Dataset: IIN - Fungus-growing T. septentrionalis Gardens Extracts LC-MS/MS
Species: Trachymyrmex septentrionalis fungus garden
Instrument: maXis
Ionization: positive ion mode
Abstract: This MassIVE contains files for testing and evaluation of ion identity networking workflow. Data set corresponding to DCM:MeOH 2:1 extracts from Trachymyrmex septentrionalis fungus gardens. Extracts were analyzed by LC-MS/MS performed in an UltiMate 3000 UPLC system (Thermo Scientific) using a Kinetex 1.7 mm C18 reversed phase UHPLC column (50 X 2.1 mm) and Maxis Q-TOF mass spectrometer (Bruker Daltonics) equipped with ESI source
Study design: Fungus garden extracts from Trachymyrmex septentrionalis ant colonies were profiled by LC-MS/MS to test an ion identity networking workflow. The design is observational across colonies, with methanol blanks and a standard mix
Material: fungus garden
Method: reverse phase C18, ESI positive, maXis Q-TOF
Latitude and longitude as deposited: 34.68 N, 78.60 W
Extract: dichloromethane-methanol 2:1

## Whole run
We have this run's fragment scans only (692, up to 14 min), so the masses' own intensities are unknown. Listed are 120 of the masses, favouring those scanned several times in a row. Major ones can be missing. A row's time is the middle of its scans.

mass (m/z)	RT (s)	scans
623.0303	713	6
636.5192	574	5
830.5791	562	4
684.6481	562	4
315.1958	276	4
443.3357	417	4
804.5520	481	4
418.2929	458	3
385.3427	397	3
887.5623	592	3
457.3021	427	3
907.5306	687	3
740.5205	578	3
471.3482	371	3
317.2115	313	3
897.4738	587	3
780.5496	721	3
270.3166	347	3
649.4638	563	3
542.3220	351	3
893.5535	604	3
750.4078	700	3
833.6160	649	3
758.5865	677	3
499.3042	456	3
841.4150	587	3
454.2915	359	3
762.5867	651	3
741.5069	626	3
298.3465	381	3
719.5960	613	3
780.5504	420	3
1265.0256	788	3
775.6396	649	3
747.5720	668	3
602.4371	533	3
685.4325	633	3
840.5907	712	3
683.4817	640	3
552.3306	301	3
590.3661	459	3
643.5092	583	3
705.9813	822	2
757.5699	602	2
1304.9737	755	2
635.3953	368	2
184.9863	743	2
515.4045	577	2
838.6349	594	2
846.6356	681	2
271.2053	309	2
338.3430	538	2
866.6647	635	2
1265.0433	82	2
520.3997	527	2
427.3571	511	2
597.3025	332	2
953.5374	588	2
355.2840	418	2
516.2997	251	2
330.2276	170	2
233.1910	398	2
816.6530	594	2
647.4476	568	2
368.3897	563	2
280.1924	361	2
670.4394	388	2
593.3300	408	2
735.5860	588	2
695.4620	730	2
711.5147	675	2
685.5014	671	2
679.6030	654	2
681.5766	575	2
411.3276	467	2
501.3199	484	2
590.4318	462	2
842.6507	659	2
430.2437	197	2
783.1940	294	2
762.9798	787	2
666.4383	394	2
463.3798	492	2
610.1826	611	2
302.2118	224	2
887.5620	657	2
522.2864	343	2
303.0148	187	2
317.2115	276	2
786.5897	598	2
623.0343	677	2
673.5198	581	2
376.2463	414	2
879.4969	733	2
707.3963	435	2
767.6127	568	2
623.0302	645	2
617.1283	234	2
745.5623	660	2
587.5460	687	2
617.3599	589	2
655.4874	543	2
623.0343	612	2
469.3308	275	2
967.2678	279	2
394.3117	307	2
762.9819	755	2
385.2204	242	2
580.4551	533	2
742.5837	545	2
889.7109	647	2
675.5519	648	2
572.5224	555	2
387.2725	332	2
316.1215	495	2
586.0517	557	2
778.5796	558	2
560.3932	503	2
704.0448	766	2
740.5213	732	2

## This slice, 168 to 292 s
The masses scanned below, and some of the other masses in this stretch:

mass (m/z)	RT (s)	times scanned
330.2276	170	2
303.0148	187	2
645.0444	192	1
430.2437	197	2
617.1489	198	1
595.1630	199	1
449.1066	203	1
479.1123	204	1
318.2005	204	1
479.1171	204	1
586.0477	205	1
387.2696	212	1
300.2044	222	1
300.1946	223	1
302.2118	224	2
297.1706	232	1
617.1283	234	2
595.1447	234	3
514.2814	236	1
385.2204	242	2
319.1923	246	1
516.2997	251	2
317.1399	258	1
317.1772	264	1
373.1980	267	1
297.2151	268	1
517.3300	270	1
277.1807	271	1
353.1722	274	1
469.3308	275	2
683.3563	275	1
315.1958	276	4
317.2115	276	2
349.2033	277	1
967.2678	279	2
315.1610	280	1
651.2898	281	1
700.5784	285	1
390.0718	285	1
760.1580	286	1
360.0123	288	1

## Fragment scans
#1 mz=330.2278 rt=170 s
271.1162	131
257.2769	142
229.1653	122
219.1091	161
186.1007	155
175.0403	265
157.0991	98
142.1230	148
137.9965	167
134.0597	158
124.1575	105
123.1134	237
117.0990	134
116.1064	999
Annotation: Tentative composition C17H32NO5+. This scan alone may not settle the call. (p = 0.85).
Annotated peaks:
116.1064 C6H14NO+
134.0597 C8H8NO+
142.1230 C8H16NO+

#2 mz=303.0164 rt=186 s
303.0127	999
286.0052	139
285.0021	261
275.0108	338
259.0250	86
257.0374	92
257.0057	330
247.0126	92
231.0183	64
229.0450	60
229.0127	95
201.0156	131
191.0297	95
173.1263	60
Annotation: Neutral losses: CO2 to 259.0250.

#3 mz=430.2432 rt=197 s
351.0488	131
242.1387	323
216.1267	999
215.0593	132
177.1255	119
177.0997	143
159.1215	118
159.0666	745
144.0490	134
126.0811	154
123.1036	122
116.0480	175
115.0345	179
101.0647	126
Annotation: The ion is C21H36NO8+. This scan alone may not settle the call. Some main peaks are unassigned, so the spectrum may be mixed.

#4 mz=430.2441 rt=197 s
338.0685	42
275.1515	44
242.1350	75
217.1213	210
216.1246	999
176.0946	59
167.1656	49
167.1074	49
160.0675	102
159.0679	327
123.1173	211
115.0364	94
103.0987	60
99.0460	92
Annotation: [M+H]+ of C21H35NO8, probably COC(=O)CCC(=O)OCCN1C(C)(C)CC(OC(=O)CCC(=O)OC)CC1(C)C. (p = 0.75).
Annotated peaks:
123.1173 C9H15+
167.1074 C10H15O2+
216.1246 C10H18NO4+
217.1213 C14H17O2+
Possible structures for C21H35NO8 [M+H]+ (probability):
COC(=O)CCC(=O)OCCN1C(C)(C)CC(OC(=O)CCC(=O)OC)CC1(C)C: 75%
not listed: 25%

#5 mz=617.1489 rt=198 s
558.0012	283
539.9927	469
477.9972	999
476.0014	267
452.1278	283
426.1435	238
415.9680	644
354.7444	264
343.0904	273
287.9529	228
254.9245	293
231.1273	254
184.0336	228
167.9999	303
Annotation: The ion is C27H30NaO15+. This scan alone may not settle the call. Some main peaks are unassigned, so the spectrum may be mixed.

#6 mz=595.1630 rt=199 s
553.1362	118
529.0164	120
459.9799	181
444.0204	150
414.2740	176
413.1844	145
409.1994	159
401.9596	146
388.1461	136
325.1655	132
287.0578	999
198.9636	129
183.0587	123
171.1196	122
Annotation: Tentative composition C27H31O15+.

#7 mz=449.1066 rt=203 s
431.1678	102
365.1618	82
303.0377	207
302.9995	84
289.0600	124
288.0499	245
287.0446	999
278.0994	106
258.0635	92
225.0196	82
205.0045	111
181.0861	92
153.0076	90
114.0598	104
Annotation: The ion is C21H21O11+. Some main peaks are unassigned, so the spectrum may be mixed.

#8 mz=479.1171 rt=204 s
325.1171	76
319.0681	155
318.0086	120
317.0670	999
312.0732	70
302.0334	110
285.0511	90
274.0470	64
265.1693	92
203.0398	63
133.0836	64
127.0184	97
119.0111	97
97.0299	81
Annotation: The ion is C22H23O12+. (p = 0.98). Likely class: Flavonoids.
Annotated peaks:
317.0670 C16H13O7+
319.0681 C12H15O10+

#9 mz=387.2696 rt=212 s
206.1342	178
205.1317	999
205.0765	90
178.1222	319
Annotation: The ion is C20H36N4NaO2+. (p = 0.98).
Annotated peaks:
178.1222 C11H16NO+

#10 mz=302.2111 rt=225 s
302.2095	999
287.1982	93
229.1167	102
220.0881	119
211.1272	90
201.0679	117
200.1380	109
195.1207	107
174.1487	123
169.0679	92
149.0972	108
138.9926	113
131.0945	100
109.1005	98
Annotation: Tentative composition C19H28NO2+.

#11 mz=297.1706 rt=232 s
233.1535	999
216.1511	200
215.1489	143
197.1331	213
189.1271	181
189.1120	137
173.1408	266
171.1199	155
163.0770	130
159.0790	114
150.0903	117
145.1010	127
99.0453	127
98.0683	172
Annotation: Ion C16H25O5+, likely [M+H]+ of C16H24O5; structure open. This scan alone may not settle the call. (p = 0.77).
Annotated peaks:
99.0453 C5H7O2+
145.1010 C11H13+
159.0790 C11H11O+
189.1120 C9H17O4+
189.1271 C13H17O+
197.1331 C15H17+
233.1535 C15H21O2+

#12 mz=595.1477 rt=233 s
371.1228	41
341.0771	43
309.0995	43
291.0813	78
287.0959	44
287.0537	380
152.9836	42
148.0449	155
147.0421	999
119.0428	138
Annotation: The ion is C30H27O13+. Some main peaks are unassigned, so the spectrum may be mixed.

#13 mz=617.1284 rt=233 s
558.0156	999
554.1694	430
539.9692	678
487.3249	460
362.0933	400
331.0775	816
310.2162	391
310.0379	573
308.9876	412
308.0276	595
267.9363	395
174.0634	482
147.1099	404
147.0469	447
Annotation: Tentative composition C30H26NaO13+. This scan alone may not settle the call.

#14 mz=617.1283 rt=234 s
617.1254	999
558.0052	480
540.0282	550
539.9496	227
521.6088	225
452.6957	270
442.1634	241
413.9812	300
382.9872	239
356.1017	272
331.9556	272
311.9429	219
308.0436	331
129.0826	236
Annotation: Tentative composition C30H26NaO13+. This scan alone may not settle the call. Some main peaks are unassigned, so the spectrum may be mixed.

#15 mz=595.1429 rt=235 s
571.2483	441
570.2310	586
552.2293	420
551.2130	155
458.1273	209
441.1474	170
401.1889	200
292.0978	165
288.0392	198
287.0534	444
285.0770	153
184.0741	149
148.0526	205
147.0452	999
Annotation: [M+H]+ of C30H26O13; probably Tiliroside, O=C(C=Cc1ccc(O)cc1)OCC1OC(Oc2c(-c3ccc(O)cc3)oc3cc(O)cc(O)c3c2=O)C(O)C(O)C1O or a near isomer. Some main peaks are unassigned, so the spectrum may be mixed.

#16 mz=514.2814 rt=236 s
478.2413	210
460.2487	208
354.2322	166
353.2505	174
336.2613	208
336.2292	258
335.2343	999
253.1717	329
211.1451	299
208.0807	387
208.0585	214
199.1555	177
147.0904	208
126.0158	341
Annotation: Tentative composition C26H44NO7S+. (p = 0.54). Likely class: Steroids and steroid derivatives.
Annotated peaks:
208.0585 C10H10NO4+
208.0807 C7H14NO6+
335.2343 C24H31O+
354.2322 C16H36NO5S+

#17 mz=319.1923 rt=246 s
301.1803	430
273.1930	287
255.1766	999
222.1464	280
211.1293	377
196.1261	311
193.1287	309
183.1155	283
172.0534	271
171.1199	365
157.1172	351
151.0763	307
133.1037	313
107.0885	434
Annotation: Tentative composition C19H27O4+. This scan alone may not settle the call. Some main peaks are unassigned, so the spectrum may be mixed.

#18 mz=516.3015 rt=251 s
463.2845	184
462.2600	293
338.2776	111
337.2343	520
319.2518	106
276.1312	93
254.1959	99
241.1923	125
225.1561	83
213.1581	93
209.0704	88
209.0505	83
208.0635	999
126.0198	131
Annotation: Tentatively CC(CCC(=O)NCCS(=O)(=O)O)C1C(O)CC2C3C(O)CC4CC(O)CCC4(C)C3CCC21C or a related isomer (C26H45NO7S, [M+H]+). (p = 0.68). Likely class: Steroids and steroid derivatives. This scan alone may not settle the call.
Annotated peaks:
126.0198 C5H4NO3+
208.0635 C7H14NO4S+
337.2343 C20H33O4+

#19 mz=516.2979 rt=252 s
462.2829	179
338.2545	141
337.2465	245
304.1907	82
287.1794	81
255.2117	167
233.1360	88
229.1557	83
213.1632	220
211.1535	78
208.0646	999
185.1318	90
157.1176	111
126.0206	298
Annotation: [M+H]+ of C26H45NO7S; probably CC(CCC(=O)NCCS(=O)(=O)O)C1C(O)CC2C3C(O)CC4CC(O)CCC4(C)C3CCC21C or a near isomer. (p = 0.73). Likely class: Steroids and steroid derivatives.
Annotated peaks:
126.0206 C2H8NO3S+
185.1318 C14H17+
208.0646 C7H14NO4S+
213.1632 C16H21+
233.1360 C15H21S+
255.2117 C19H27+
304.1907 C18H26NO3+
338.2545 C16H36NO6+
462.2829 C26H40NO6+

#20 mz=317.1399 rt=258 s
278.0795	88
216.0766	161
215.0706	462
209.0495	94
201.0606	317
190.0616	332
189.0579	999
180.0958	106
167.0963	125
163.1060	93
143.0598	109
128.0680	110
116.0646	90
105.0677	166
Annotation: Tentative composition C18H21O5+. This scan alone may not settle the call. Some main peaks are unassigned, so the spectrum may be mixed.

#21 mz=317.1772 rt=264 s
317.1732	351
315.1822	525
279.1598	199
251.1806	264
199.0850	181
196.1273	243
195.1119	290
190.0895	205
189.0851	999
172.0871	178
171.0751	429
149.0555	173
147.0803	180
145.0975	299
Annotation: The ion is C19H25O4+. This scan alone may not settle the call. Some main peaks are unassigned, so the spectrum may be mixed.

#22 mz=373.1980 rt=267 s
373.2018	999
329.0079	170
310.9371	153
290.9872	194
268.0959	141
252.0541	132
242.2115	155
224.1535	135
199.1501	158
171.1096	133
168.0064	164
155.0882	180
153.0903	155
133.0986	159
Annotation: Tentative composition C20H30NaO5+.

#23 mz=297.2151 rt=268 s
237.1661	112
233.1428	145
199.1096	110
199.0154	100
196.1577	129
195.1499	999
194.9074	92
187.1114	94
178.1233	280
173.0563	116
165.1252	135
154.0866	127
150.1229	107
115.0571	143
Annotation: Ion C16H29N2O3+, likely [M+H]+ of C16H28N2O3; structure open. This scan alone may not settle the call. (p = 0.73).
Annotated peaks:
154.0866 C8H12NO2+
178.1233 C11H16NO+
187.1114 C13H15O+
195.1499 C11H19N2O+

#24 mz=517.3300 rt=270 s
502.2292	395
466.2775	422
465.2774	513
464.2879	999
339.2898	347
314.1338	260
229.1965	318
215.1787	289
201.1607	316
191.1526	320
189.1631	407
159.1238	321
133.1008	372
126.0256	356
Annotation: Tentative composition C26H49N2O6S+. (p = 0.85). Likely class: Steroids and steroid derivatives.
Annotated peaks:
133.1008 C10H13+
189.1631 C14H21+
191.1526 C12H19N2+
201.1607 C10H21N2O2+
215.1787 C16H23+
339.2898 C21H39O3+
465.2774 C25H41N2O4S+
Possible structures for C26H45NO6S [M+NH4]+ (probability):
Taurodeoxycholic acid, CC(CCC(=O)NCCS(=O)(=O)O)C1CCC2C3CCC4CC(O)CCC4(C)C3CC(O)C12C: 6%
CC(CCC(=O)NCCS(=O)(=O)O)C1CCC2C1C(C)CC1C2C(O)CC2CC(O)CCC21C: 5%
CC(CCC(=O)NCCS(=O)(=O)O)C1CCC2C3C(O)CC4C(O)CCCC4(C)C3CCC12C: 3%
not listed: 86%

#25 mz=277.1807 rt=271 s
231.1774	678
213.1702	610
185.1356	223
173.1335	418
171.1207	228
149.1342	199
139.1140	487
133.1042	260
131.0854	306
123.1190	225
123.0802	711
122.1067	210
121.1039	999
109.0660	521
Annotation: Low-mass fragments fit 131.0854 C10H11+, 109.0660 C7H9O+.

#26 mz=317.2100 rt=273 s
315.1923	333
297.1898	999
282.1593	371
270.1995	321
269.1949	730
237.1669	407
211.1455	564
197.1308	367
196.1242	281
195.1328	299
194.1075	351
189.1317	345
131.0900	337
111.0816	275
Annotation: Tentative composition C20H29O3+. Some main peaks are unassigned, so the spectrum may be mixed.

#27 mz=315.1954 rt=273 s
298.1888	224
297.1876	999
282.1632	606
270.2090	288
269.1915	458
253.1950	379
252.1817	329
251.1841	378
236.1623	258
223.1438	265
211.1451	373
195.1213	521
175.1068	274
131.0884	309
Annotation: The ion is C20H27O3+. Some main peaks are unassigned, so the spectrum may be mixed.

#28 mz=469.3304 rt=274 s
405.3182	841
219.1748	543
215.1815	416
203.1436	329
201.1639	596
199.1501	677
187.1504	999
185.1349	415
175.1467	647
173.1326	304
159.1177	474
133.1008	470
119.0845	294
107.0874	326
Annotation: The ion is C30H45O4+. (p = 1.00). Likely class: Prenol lipids.
Annotated peaks:
119.0845 C9H11+
133.1008 C10H13+
159.1177 C12H15+
173.1326 C13H17+
175.1467 C13H19+
201.1639 C15H21+
203.1436 C14H19O+
219.1748 C15H23O+
405.3182 C29H41O+

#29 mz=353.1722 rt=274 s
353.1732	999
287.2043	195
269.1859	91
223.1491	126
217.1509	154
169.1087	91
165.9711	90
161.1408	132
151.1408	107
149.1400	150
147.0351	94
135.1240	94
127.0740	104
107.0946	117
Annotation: The ion is C20H26NaO4+. Another ion of the same compound would help confirm this.

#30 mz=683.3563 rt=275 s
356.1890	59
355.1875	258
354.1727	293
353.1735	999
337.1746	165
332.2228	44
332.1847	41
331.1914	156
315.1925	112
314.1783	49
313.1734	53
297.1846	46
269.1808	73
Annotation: Tentative composition C40H52NaO8+. (p = 0.72).
Annotated peaks:
331.1914 C20H27O4+
337.1746 C20H26NaO3+

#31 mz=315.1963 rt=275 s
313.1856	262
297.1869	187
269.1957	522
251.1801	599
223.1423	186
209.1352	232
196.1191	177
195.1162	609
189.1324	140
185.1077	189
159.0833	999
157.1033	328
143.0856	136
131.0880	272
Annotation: The ion is C20H27O3+. Some main peaks are unassigned, so the spectrum may be mixed.

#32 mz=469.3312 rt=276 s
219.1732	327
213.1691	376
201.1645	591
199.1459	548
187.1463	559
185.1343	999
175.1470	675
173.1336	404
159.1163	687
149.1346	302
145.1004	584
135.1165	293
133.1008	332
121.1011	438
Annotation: The ion is C30H45O4+. Some main peaks are unassigned, so the spectrum may be mixed.

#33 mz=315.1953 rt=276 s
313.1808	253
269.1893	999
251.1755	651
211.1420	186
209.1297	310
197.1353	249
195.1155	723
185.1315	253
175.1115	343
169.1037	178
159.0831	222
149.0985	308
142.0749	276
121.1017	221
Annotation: The ion is C20H27O3+. Some main peaks are unassigned, so the spectrum may be mixed.

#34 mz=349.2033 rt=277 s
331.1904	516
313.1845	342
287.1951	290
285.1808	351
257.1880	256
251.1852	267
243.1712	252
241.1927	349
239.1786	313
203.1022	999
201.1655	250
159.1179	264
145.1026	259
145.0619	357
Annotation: Tentative composition C20H29O5+. This scan alone may not settle the call. Some main peaks are unassigned, so the spectrum may be mixed.

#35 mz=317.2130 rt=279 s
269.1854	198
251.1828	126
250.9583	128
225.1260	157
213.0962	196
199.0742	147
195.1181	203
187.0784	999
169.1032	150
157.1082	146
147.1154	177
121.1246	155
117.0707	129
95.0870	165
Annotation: Tentative composition C20H29O3+. This spectrum alone may not be enough to confirm it. Some main peaks are unassigned, so the spectrum may be mixed.

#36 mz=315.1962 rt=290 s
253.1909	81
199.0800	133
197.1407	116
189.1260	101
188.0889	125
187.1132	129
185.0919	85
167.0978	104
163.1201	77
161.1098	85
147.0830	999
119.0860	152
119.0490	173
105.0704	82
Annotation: Tentative composition C20H27O3+. Some main peaks are unassigned, so the spectrum may be mixed.

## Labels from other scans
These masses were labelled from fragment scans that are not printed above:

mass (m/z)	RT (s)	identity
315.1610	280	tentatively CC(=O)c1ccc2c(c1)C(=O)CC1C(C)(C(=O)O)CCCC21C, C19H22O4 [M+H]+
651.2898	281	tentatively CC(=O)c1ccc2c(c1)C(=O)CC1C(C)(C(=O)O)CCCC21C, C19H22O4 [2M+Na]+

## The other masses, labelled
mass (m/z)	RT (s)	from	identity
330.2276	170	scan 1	tentatively C17H32NO5+
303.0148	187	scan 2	unassigned
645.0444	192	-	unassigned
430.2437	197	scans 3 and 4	likely COC(=O)CCC(=O)OCCN1C(C)(C)CC(OC(=O)CCC(=O)OC)CC1(C)C, C21H35NO8 [M+H]+, usually a lab contaminant
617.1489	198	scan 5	probably C27H30NaO15+ (the spectrum may be mixed)
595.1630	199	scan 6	tentatively C27H31O15+
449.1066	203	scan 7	probably C21H21O11+ (the spectrum may be mixed)
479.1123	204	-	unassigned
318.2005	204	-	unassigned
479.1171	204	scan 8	C22H23O12+
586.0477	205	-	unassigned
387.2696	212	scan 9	C20H36N4NaO2+
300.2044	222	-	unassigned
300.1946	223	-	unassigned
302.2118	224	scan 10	tentatively C19H28NO2+
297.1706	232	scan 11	probably C16H24O5 [M+H]+
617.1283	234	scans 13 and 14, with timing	probably [M+Na]+ of the molecule that gives 595.1447 (likely Tiliroside or an isomer)
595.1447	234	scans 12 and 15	likely Tiliroside or an isomer, C30H26O13 [M+H]+ (the spectrum may be mixed)
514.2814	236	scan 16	tentatively C26H44NO7S+
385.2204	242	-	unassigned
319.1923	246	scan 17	tentatively C19H27O4+ (the spectrum may be mixed)
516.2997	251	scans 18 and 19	likely CC(CCC(=O)NCCS(=O)(=O)O)C1C(O)CC2C3C(O)CC4CC(O)CCC4(C)C3CCC21C or an isomer, C26H45NO7S [M+H]+
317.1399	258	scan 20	tentatively C18H21O5+ (the spectrum may be mixed)
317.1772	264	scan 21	probably C19H25O4+ (the spectrum may be mixed)
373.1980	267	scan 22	tentatively C20H30NaO5+
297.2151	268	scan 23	probably C16H28N2O3 [M+H]+
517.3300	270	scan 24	tentatively C26H49N2O6S+
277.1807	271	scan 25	unassigned
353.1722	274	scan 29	probably C20H26NaO4+
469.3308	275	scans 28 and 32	C30H45O4+
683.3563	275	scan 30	tentatively C40H52NaO8+
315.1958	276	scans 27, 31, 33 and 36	probably C20H27O3+ (the spectrum may be mixed)
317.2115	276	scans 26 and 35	tentatively C20H29O3+ (the spectrum may be mixed)
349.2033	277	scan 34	tentatively C20H29O5+ (the spectrum may be mixed)
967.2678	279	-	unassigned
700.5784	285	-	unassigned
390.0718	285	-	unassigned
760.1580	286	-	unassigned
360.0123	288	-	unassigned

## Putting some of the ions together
- At 234 s, 2 masses probably come from one molecule, likely Tiliroside or an isomer (C30H26O13): 595.1447 [M+H]+ and 617.1283 [M+Na]+.